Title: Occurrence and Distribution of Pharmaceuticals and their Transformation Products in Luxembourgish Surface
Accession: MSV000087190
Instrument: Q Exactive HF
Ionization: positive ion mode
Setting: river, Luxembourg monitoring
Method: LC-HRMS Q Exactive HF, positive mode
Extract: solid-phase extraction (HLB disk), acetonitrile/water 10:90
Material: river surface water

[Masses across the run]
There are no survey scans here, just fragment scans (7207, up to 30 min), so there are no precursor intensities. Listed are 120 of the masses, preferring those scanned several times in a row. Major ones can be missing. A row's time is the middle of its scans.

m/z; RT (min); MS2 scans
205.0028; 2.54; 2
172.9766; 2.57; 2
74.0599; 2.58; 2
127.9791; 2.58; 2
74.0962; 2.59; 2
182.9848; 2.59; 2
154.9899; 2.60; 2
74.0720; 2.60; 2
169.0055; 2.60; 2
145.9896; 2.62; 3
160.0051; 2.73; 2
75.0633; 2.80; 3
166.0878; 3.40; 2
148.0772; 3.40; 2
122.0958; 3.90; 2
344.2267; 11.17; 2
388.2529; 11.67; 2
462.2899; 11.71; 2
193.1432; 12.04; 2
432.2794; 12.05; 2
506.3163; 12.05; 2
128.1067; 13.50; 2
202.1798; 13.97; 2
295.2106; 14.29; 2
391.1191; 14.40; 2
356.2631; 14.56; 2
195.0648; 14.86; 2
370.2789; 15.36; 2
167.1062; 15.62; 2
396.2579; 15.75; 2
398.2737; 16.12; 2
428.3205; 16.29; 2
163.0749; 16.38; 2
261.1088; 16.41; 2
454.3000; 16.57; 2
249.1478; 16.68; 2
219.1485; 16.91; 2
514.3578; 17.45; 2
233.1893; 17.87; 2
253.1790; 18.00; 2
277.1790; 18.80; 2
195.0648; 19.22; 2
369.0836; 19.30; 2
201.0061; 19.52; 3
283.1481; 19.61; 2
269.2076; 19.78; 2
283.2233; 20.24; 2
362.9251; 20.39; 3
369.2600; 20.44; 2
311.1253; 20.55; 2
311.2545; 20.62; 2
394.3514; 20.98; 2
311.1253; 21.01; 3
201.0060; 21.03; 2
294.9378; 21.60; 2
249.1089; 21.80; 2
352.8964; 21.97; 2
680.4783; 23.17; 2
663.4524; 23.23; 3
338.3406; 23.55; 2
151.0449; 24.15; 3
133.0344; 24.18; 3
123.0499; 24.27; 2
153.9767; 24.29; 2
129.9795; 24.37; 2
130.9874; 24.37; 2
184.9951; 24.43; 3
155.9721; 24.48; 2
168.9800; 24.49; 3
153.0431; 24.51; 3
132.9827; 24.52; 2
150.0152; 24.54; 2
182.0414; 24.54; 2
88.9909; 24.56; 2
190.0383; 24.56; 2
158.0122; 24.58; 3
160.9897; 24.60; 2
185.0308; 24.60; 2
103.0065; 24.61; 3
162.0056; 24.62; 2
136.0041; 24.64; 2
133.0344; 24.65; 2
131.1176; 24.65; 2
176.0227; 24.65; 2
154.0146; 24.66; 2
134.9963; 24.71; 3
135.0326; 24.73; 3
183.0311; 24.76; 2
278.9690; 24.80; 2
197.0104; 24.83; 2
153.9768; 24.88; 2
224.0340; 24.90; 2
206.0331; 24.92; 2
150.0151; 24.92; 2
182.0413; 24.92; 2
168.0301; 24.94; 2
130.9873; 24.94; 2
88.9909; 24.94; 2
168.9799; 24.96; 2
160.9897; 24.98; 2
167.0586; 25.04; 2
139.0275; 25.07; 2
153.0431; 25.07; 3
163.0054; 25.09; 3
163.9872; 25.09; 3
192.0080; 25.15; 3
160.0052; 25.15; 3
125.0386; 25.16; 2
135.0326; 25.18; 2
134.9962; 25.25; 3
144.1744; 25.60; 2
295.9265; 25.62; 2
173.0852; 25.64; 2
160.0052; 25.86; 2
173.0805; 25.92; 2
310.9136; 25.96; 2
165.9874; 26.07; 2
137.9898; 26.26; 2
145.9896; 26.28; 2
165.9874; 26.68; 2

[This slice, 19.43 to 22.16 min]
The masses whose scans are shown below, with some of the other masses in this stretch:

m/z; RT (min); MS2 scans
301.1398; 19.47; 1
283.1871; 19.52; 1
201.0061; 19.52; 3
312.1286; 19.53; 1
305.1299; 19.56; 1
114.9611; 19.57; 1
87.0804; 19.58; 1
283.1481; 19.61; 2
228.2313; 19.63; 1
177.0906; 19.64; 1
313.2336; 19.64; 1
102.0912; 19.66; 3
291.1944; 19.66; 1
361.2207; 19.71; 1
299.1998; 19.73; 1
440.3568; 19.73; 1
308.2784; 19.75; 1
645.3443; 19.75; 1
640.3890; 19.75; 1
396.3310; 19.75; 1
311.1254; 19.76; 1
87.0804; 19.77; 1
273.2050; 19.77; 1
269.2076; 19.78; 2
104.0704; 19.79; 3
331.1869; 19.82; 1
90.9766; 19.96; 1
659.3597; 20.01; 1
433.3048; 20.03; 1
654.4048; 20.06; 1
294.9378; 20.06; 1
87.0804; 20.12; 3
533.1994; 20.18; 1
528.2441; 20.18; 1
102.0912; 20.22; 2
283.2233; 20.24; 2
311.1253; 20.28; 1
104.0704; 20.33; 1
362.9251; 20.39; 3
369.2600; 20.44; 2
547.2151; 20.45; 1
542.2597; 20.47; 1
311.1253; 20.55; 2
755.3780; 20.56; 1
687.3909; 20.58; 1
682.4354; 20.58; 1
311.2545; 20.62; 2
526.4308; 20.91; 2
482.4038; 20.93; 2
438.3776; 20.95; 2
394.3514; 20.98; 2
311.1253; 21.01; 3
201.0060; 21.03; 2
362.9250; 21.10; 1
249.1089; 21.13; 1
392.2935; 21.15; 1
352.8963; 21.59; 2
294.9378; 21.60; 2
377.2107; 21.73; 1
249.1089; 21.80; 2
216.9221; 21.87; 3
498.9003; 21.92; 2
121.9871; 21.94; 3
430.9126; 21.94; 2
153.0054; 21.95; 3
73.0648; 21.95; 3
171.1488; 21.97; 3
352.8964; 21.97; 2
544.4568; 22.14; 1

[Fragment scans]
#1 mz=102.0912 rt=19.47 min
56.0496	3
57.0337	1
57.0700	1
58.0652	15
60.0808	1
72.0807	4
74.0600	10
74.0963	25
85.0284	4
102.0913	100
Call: Composition C5H12NO+; not identified further.
Fragment ions:
  102.0913 C5H12NO+ precursor
  74.0963 C4H12N+ (loss of CO)
  74.0600 C3H8NO+ (loss of C2H4)
  72.0807 C4H10N+ (loss of CH2O)
  58.0652 C3H8N+ (loss of C2H4O)
  57.0700 C4H9+ (loss of CH3NO)
  57.0337 C3H5O+ (loss of C2H7N)
  56.0496 C3H6N+ (loss of C2H6O)

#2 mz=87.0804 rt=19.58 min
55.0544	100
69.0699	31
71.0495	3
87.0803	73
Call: C5H11O+; most likely C5H10O as [M+H]+. No structure assigned.
Fragment ions:
  87.0803 C5H11O+ precursor
  69.0699 C5H9+ (loss of H2O)
  55.0544 C4H7+ (loss of CH4O)
Possible structures for C5H10O [M+H]+ (probability):
  3-Pentanone, CCC(=O)CC 0.36
  Pentanal, CCCCC=O 0.08
  Isovaleraldehyde, CC(C)CC=O 0.07
  2-methylbutanal, CCC(C)C=O 0.06
  none of these 0.43

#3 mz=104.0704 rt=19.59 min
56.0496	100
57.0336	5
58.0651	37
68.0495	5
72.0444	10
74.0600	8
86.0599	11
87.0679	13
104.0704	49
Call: Composition C4H10NO2+; not identified further.
Fragment ions:
  104.0704 C4H10NO2+ precursor
  86.0599 C4H8NO+ (loss of H2O)
  74.0600 C3H8NO+ (loss of CH2O)
  72.0444 C3H6NO+ (loss of CH4O)
  68.0495 C4H6N+ (loss of 2 H2O)
  58.0651 C3H8N+ (loss of CH2O2)
  57.0336 C3H5O+ (loss of CH5NO)
  56.0496 C3H6N+ (loss of CH4O2)

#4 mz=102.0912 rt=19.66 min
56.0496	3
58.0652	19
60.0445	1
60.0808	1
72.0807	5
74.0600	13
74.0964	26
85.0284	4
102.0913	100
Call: Composition C5H12NO+; not identified further.
Fragment ions:
  102.0913 C5H12NO+ precursor
  74.0964 C4H12N+ (loss of CO)
  74.0600 C3H8NO+ (loss of C2H4)
  72.0807 C4H10N+ (loss of CH2O)
  60.0808 C3H10N+ (loss of C2H2O)
  60.0445 C2H6NO+ (loss of C3H6)
  58.0652 C3H8N+ (loss of C2H4O)
  56.0496 C3H6N+ (loss of C2H6O)

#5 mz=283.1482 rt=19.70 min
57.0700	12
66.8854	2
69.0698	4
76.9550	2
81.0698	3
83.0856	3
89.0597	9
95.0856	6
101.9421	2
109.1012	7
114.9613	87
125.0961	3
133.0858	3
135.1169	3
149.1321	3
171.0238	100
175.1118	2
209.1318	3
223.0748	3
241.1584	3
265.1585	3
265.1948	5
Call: C12H28O3PS+; most likely C12H27O3PS as [M+H]+. No structure assigned.
Fragment ions:
  171.0238 C4H12O3PS+
  114.9613 H4O3PS+
  109.1012 C8H13+
  95.0856 C7H11+
  57.0700 C4H9+
Possible structures for C12H27O3PS [M+H]+ (probability):
  CCCCOP(=S)(OCCCC)OCCCC 0.12
  1-[butoxy(butylsulfanyl)phosphoryl]oxybutane, CCCCOP(=O)(OCCCC)SCCCC 0.10
  CC(C)COP(=O)(OCC(C)C)SCC(C)C 0.05
  none of these 0.73

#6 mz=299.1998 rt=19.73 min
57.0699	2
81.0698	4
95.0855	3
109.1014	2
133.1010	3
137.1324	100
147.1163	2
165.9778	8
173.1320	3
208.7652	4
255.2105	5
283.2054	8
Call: C20H27O2+; most likely C20H26O2 as [M+H]+. No structure assigned.
Fragment ions:
  255.2105 C19H27+ (loss of CO2)
  137.1324 C10H17+
Possible structures (probability):
  C=Cc1ccc(CC(=O)OC23CCCCC2CCCC3)cc1 as [M+H]+ 0.14
  (4-prop-2-enylphenyl) 4-but-3-enylcyclohexane-1-carboxylate, C=CCCC1CCC(C(=O)Oc2ccc(CC=C)cc2)CC1 as [M+H]+ 0.11
  C=C1CCC2C(C)(C)CCCC2(C)C1C=CC1=CC(=O)OC1O as [M+H-H2O]+ 0.11
  CCC(C)(C1Oc2ccccc2C1=O)C1(C)CCCC=C1C as [M+H]+ 0.11
  C=C(OC(=O)CC1CC2CCC1(C)C2(C)C)c1ccccc1 as [M+H]+ 0.04
  none of these 0.49

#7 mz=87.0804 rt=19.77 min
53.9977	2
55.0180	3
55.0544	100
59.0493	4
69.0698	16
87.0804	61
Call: C5H11O+; most likely C5H10O as [M+H]+. No structure assigned. Class: Organooxygen compounds.
Fragment ions:
  87.0804 C5H11O+ precursor
  69.0698 C5H9+ (loss of H2O)
  55.0544 C4H7+ (loss of CH4O)
Possible structures for C5H10O [M+H]+ (probability):
  Pentanal, CCCCC=O 0.06
  2-Pentanone, CCCC(C)=O 0.05
  Isovaleraldehyde, CC(C)CC=O 0.05
  none of these 0.84

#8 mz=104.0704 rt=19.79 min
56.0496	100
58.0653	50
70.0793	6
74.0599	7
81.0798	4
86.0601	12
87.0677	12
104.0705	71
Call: Composition C4H10NO2+; not identified further.
Fragment ions:
  104.0705 C4H10NO2+ precursor
  86.0601 C4H8NO+ (loss of H2O)
  74.0599 C3H8NO+ (loss of CH2O)
  58.0653 C3H8N+ (loss of CH2O2)
  56.0496 C3H6N+ (loss of CH4O2)

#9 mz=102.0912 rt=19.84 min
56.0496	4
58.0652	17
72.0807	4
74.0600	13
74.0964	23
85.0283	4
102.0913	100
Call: Composition C5H12NO+; not identified further.
Fragment ions:
  102.0913 C5H12NO+ precursor
  74.0964 C4H12N+ (loss of CO)
  74.0600 C3H8NO+ (loss of C2H4)
  72.0807 C4H10N+ (loss of CH2O)
  58.0652 C3H8N+ (loss of C2H4O)
  56.0496 C3H6N+ (loss of C2H6O)

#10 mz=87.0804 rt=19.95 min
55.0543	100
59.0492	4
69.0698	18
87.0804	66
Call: C5H11O+; most likely C5H10O as [M+H]+. No structure assigned.
Fragment ions:
  87.0804 C5H11O+ precursor
  69.0698 C5H9+ (loss of H2O)
  59.0492 C3H7O+ (loss of C2H4)
  55.0543 C4H7+ (loss of CH4O)
Possible structures for C5H10O [M+H]+ (probability):
  Pentanal, CCCCC=O 0.06
  2-Pentanone, CCCC(C)=O 0.05
  Isovaleraldehyde, CC(C)CC=O 0.05
  none of these 0.84

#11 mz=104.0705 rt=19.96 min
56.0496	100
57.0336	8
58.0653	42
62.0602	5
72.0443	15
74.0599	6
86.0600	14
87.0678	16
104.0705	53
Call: Composition C4H10NO2+; not identified further.
Fragment ions:
  104.0705 C4H10NO2+ precursor
  86.0600 C4H8NO+ (loss of H2O)
  74.0599 C3H8NO+ (loss of CH2O)
  72.0443 C3H6NO+ (loss of CH4O)
  62.0602 C2H8NO+ (loss of C2H2O)
  58.0653 C3H8N+ (loss of CH2O2)
  57.0336 C3H5O+ (loss of CH5NO)
  56.0496 C3H6N+ (loss of CH4O2)

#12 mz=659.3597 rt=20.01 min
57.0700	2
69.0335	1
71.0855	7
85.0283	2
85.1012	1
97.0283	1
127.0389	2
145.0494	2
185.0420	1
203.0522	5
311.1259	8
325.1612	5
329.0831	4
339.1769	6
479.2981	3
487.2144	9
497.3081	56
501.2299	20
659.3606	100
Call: C31H56NaO13+; most likely C31H56O13 as [M+Na]+. No structure assigned. Class: Saccharolipids.
Fragment ions:
  659.3606 C31H56NaO13+ precursor
  501.2299 C22H38NaO11+
  497.3081 C25H46NaO8+
  487.2144 C21H36NaO11+
  479.2981 C25H44NaO7+
  339.1769 C16H28NaO6+
  325.1612 C15H26NaO6+
  203.0522 C6H12NaO6+
  85.0283 C4H5O2+
  71.0855 C5H11+

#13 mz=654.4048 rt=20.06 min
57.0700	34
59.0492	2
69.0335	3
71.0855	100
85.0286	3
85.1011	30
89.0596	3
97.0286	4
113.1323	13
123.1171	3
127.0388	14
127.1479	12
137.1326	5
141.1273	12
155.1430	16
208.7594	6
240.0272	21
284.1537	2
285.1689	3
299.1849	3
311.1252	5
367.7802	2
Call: Elutes with scan 12, and together they fit one molecule, C31H56O13, as [M+Na]+ there and [M+NH4]+ here. That would make the ion C31H60NO13+.
Fragment ions:
  311.1252 C19H19O4+
  155.1430 C10H19O+
  141.1273 C9H17O+
  137.1326 C10H17+
  127.1479 C9H19+
  127.0388 C6H7O3+
  113.1323 C8H17+
  85.1011 C6H13+
  71.0855 C5H11+
  57.0700 C4H9+

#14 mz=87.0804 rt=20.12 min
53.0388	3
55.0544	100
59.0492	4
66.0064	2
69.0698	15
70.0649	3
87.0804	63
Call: C5H11O+; most likely C5H10O as [M+H]+. No structure assigned. Class: Organooxygen compounds.
Fragment ions:
  87.0804 C5H11O+ precursor
  69.0698 C5H9+ (loss of H2O)
  55.0544 C4H7+ (loss of CH4O)
Possible structures for C5H10O [M+H]+ (probability):
  Pentanal, CCCCC=O 0.06
  2-Pentanone, CCCC(C)=O 0.05
  Isovaleraldehyde, CC(C)CC=O 0.05
  none of these 0.84

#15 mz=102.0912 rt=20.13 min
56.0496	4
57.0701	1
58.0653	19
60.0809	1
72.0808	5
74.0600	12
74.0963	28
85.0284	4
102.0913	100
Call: Composition C5H12NO+; not identified further.
Fragment ions:
  102.0913 C5H12NO+ precursor
  74.0963 C4H12N+ (loss of CO)
  74.0600 C3H8NO+ (loss of C2H4)
  72.0808 C4H10N+ (loss of CH2O)
  58.0653 C3H8N+ (loss of C2H4O)
  57.0701 C4H9+ (loss of CH3NO)
  56.0496 C3H6N+ (loss of C2H6O)

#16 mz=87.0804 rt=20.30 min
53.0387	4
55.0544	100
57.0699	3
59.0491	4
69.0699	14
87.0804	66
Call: C5H11O+; most likely C5H10O as [M+H]+. No structure assigned.
Fragment ions:
  87.0804 C5H11O+ precursor
  69.0699 C5H9+ (loss of H2O)
  59.0491 C3H7O+ (loss of C2H4)
  55.0544 C4H7+ (loss of CH4O)
Possible structures for C5H10O [M+H]+ (probability):
  Pentanal, CCCCC=O 0.06
  2-Pentanone, CCCC(C)=O 0.05
  Isovaleraldehyde, CC(C)CC=O 0.05
  none of these 0.84

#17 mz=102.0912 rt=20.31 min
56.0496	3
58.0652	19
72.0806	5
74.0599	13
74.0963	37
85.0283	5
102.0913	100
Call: Composition C5H12NO+; not identified further.
Fragment ions:
  102.0913 C5H12NO+ precursor
  74.0963 C4H12N+ (loss of CO)
  74.0599 C3H8NO+ (loss of C2H4)
  72.0806 C4H10N+ (loss of CH2O)
  58.0652 C3H8N+ (loss of C2H4O)
  56.0496 C3H6N+ (loss of C2H6O)

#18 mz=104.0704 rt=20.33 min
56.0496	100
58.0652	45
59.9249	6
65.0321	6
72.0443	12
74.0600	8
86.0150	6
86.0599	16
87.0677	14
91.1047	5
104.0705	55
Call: Composition C4H10NO2+; not identified further.
Fragment ions:
  104.0705 C4H10NO2+ precursor
  86.0599 C4H8NO+ (loss of H2O)
  74.0600 C3H8NO+ (loss of CH2O)
  72.0443 C3H6NO+ (loss of CH4O)
  58.0652 C3H8N+ (loss of CH2O2)
  56.0496 C3H6N+ (loss of CH4O2)

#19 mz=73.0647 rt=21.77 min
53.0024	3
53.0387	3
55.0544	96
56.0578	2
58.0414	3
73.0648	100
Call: C4H9O+; most likely C4H8O as [M+H]+. No structure assigned.
Fragment ions:
  73.0648 C4H9O+ precursor
  55.0544 C4H7+ (loss of H2O)
Possible structures for C4H8O [M+H]+ (probability):
  Butanone, CCC(C)=O 0.47
  2-methylpropanal, CC(C)C=O 0.11
  none of these 0.42

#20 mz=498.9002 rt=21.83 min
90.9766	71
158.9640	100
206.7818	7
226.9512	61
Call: Reads as salt cluster ion.

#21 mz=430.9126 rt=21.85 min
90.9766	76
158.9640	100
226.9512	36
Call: Reads as salt cluster ion.

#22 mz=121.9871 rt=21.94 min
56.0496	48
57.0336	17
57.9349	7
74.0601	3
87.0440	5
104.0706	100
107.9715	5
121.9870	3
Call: Reads as inorganic or metal-containing ion. This scan alone may not settle the call.

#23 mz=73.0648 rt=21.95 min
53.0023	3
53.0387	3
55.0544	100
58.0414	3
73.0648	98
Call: C4H9O+; most likely C4H8O as [M+H]+. No structure assigned. Class: Organooxygen compounds.
Fragment ions:
  73.0648 C4H9O+ precursor
  55.0544 C4H7+ (loss of H2O)
Possible structures for C4H8O [M+H]+ (probability):
  Butanone, CCC(C)=O 0.47
  2-methylpropanal, CC(C)C=O 0.11
  none of these 0.42

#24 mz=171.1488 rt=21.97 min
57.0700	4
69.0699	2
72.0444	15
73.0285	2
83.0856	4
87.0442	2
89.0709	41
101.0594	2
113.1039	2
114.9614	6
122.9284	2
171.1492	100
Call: [M+H]+ of C9H18N2O, probably 3-Cyclohexyl-1,1-dimethylurea, CN(C)C(=O)NC1CCCCC1.
Fragment ions:
  171.1492 C9H19N2O+ precursor
  89.0709 C3H9N2O+ (loss of C6H10)
  83.0856 C6H11+ from *C1CCCCC1
  72.0444 C3H6NO+ (loss of C6H13N)
  69.0699 C5H9+
  57.0700 C4H9+
Possible structures for C9H18N2O [M+H]+ (probability):
  3-Cyclohexyl-1,1-dimethylurea, CN(C)C(=O)NC1CCCCC1 0.73
  none of these 0.27

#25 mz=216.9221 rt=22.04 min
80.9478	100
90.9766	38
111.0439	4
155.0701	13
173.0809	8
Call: Likely salt cluster ion: C2H2O4ClNa4+.

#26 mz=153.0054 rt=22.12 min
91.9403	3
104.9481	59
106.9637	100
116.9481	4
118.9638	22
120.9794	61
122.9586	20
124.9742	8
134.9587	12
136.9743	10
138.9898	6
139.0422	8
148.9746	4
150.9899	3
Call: Reads as inorganic or metal-containing ion.

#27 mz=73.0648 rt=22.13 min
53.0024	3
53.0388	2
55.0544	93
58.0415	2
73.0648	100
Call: C4H9O+; most likely C4H8O as [M+H]+. No structure assigned.
Fragment ions:
  73.0648 C4H9O+ precursor
  55.0544 C4H7+ (loss of H2O)
Possible structures for C4H8O [M+H]+ (probability):
  Butanone, CCC(C)=O 0.47
  2-methylpropanal, CC(C)C=O 0.11
  none of these 0.42

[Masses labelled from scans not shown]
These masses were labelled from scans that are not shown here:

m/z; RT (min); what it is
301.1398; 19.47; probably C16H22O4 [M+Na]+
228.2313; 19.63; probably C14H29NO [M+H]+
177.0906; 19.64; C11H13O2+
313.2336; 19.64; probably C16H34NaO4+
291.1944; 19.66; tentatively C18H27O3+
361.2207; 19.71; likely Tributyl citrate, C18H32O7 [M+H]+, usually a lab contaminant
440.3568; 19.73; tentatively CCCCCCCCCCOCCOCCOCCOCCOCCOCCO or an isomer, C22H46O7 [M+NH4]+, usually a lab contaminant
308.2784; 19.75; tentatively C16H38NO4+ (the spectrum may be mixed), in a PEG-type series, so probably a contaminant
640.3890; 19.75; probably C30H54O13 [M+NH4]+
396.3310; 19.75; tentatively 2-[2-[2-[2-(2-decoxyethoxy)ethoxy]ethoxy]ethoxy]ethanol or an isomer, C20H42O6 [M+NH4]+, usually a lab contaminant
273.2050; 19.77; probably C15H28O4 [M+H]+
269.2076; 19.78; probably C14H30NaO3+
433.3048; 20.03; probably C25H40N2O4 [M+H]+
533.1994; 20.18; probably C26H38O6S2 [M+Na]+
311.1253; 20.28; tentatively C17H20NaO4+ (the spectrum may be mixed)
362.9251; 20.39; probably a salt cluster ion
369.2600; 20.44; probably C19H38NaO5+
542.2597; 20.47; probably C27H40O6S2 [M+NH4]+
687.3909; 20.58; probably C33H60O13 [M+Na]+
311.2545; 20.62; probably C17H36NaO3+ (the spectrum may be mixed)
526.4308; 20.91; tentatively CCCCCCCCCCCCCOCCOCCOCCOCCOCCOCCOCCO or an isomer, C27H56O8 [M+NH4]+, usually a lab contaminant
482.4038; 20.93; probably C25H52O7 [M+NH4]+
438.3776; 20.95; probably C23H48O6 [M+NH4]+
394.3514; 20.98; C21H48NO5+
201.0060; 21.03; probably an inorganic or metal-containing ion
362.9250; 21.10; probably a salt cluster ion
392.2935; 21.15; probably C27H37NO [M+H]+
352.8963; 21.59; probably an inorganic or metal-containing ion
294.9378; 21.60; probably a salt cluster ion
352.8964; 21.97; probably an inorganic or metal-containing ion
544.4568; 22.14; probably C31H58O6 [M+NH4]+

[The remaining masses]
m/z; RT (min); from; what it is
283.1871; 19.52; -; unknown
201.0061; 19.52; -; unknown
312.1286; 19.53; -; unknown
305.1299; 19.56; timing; probably [M+Na]+ of the molecule that gives 283.1481 (C12H27O3PS)
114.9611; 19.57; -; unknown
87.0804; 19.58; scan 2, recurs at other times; probably C5H10O [M+H]+ (perhaps background, or a peak's tail)
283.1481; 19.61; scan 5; probably C12H27O3PS [M+H]+
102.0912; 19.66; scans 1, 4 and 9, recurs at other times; C5H12NO+ (perhaps background, or a peak's tail)
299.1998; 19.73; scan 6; probably C20H26O2 [M+H]+
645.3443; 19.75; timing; probably [M+Na]+ of the molecule that gives 640.3890 (C30H54O13)
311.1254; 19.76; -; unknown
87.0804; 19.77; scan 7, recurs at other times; probably C5H10O [M+H]+ (perhaps background, or a peak's tail)
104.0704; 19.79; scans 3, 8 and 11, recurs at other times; C4H10NO2+ (perhaps background, or a peak's tail)
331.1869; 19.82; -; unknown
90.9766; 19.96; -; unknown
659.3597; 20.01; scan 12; probably C31H56O13 [M+Na]+
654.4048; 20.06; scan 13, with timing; probably [M+NH4]+ of the molecule that gives 659.3597 (C31H56O13)
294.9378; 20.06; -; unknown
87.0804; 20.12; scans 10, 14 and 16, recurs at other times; probably C5H10O [M+H]+ (perhaps background, or a peak's tail)
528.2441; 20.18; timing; probably [M+NH4]+ of the molecule that gives 533.1994 (C26H38O6S2)
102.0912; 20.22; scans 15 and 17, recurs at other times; C5H12NO+ (perhaps background, or a peak's tail)
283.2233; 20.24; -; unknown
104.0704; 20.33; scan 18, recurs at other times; C4H10NO2+ (perhaps background, or a peak's tail)
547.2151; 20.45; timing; probably [M+Na]+ of the molecule that gives 542.2597 (C27H40O6S2)
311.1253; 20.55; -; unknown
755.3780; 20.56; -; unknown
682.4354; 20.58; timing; probably [M+NH4]+ of the molecule that gives 687.3909 (C33H60O13)
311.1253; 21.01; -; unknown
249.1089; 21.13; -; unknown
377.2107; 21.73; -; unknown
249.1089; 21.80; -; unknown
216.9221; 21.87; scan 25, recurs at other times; probably a salt cluster ion (perhaps background, or a peak's tail)
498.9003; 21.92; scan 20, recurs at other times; probably a salt cluster ion (perhaps background, or a peak's tail)
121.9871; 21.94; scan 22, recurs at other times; probably an inorganic or metal-containing ion (perhaps background, or a peak's tail)
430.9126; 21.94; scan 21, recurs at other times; probably a salt cluster ion (perhaps background, or a peak's tail)
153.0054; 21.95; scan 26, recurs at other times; probably an inorganic or metal-containing ion (perhaps background, or a peak's tail)
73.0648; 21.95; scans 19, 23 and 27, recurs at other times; probably C4H8O [M+H]+ (perhaps background, or a peak's tail)
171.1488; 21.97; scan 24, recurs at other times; likely 3-Cyclohexyl-1,1-dimethylurea, C9H18N2O [M+H]+ (perhaps background, or a peak's tail)

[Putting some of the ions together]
- At 19.61 min, 2 masses probably come from one molecule, C12H27O3PS: 283.1481 [M+H]+ and 305.1299 [M+Na]+.
- At 19.75 min, 2 masses probably come from one molecule, C30H54O13: 640.3890 [M+NH4]+ and 645.3443 [M+Na]+.
- At 20.01 min, 2 masses probably come from one molecule, C31H56O13: 659.3597 [M+Na]+ and 654.4048 [M+NH4]+.
- At 20.18 min, 2 masses probably come from one molecule, C26H38O6S2: 533.1994 [M+Na]+ and 528.2441 [M+NH4]+.
- At 20.47 min, 2 masses probably come from one molecule, C27H40O6S2: 542.2597 [M+NH4]+ and 547.2151 [M+Na]+.
- At 20.58 min, 2 masses probably come from one molecule, C33H60O13: 687.3909 [M+Na]+ and 682.4354 [M+NH4]+.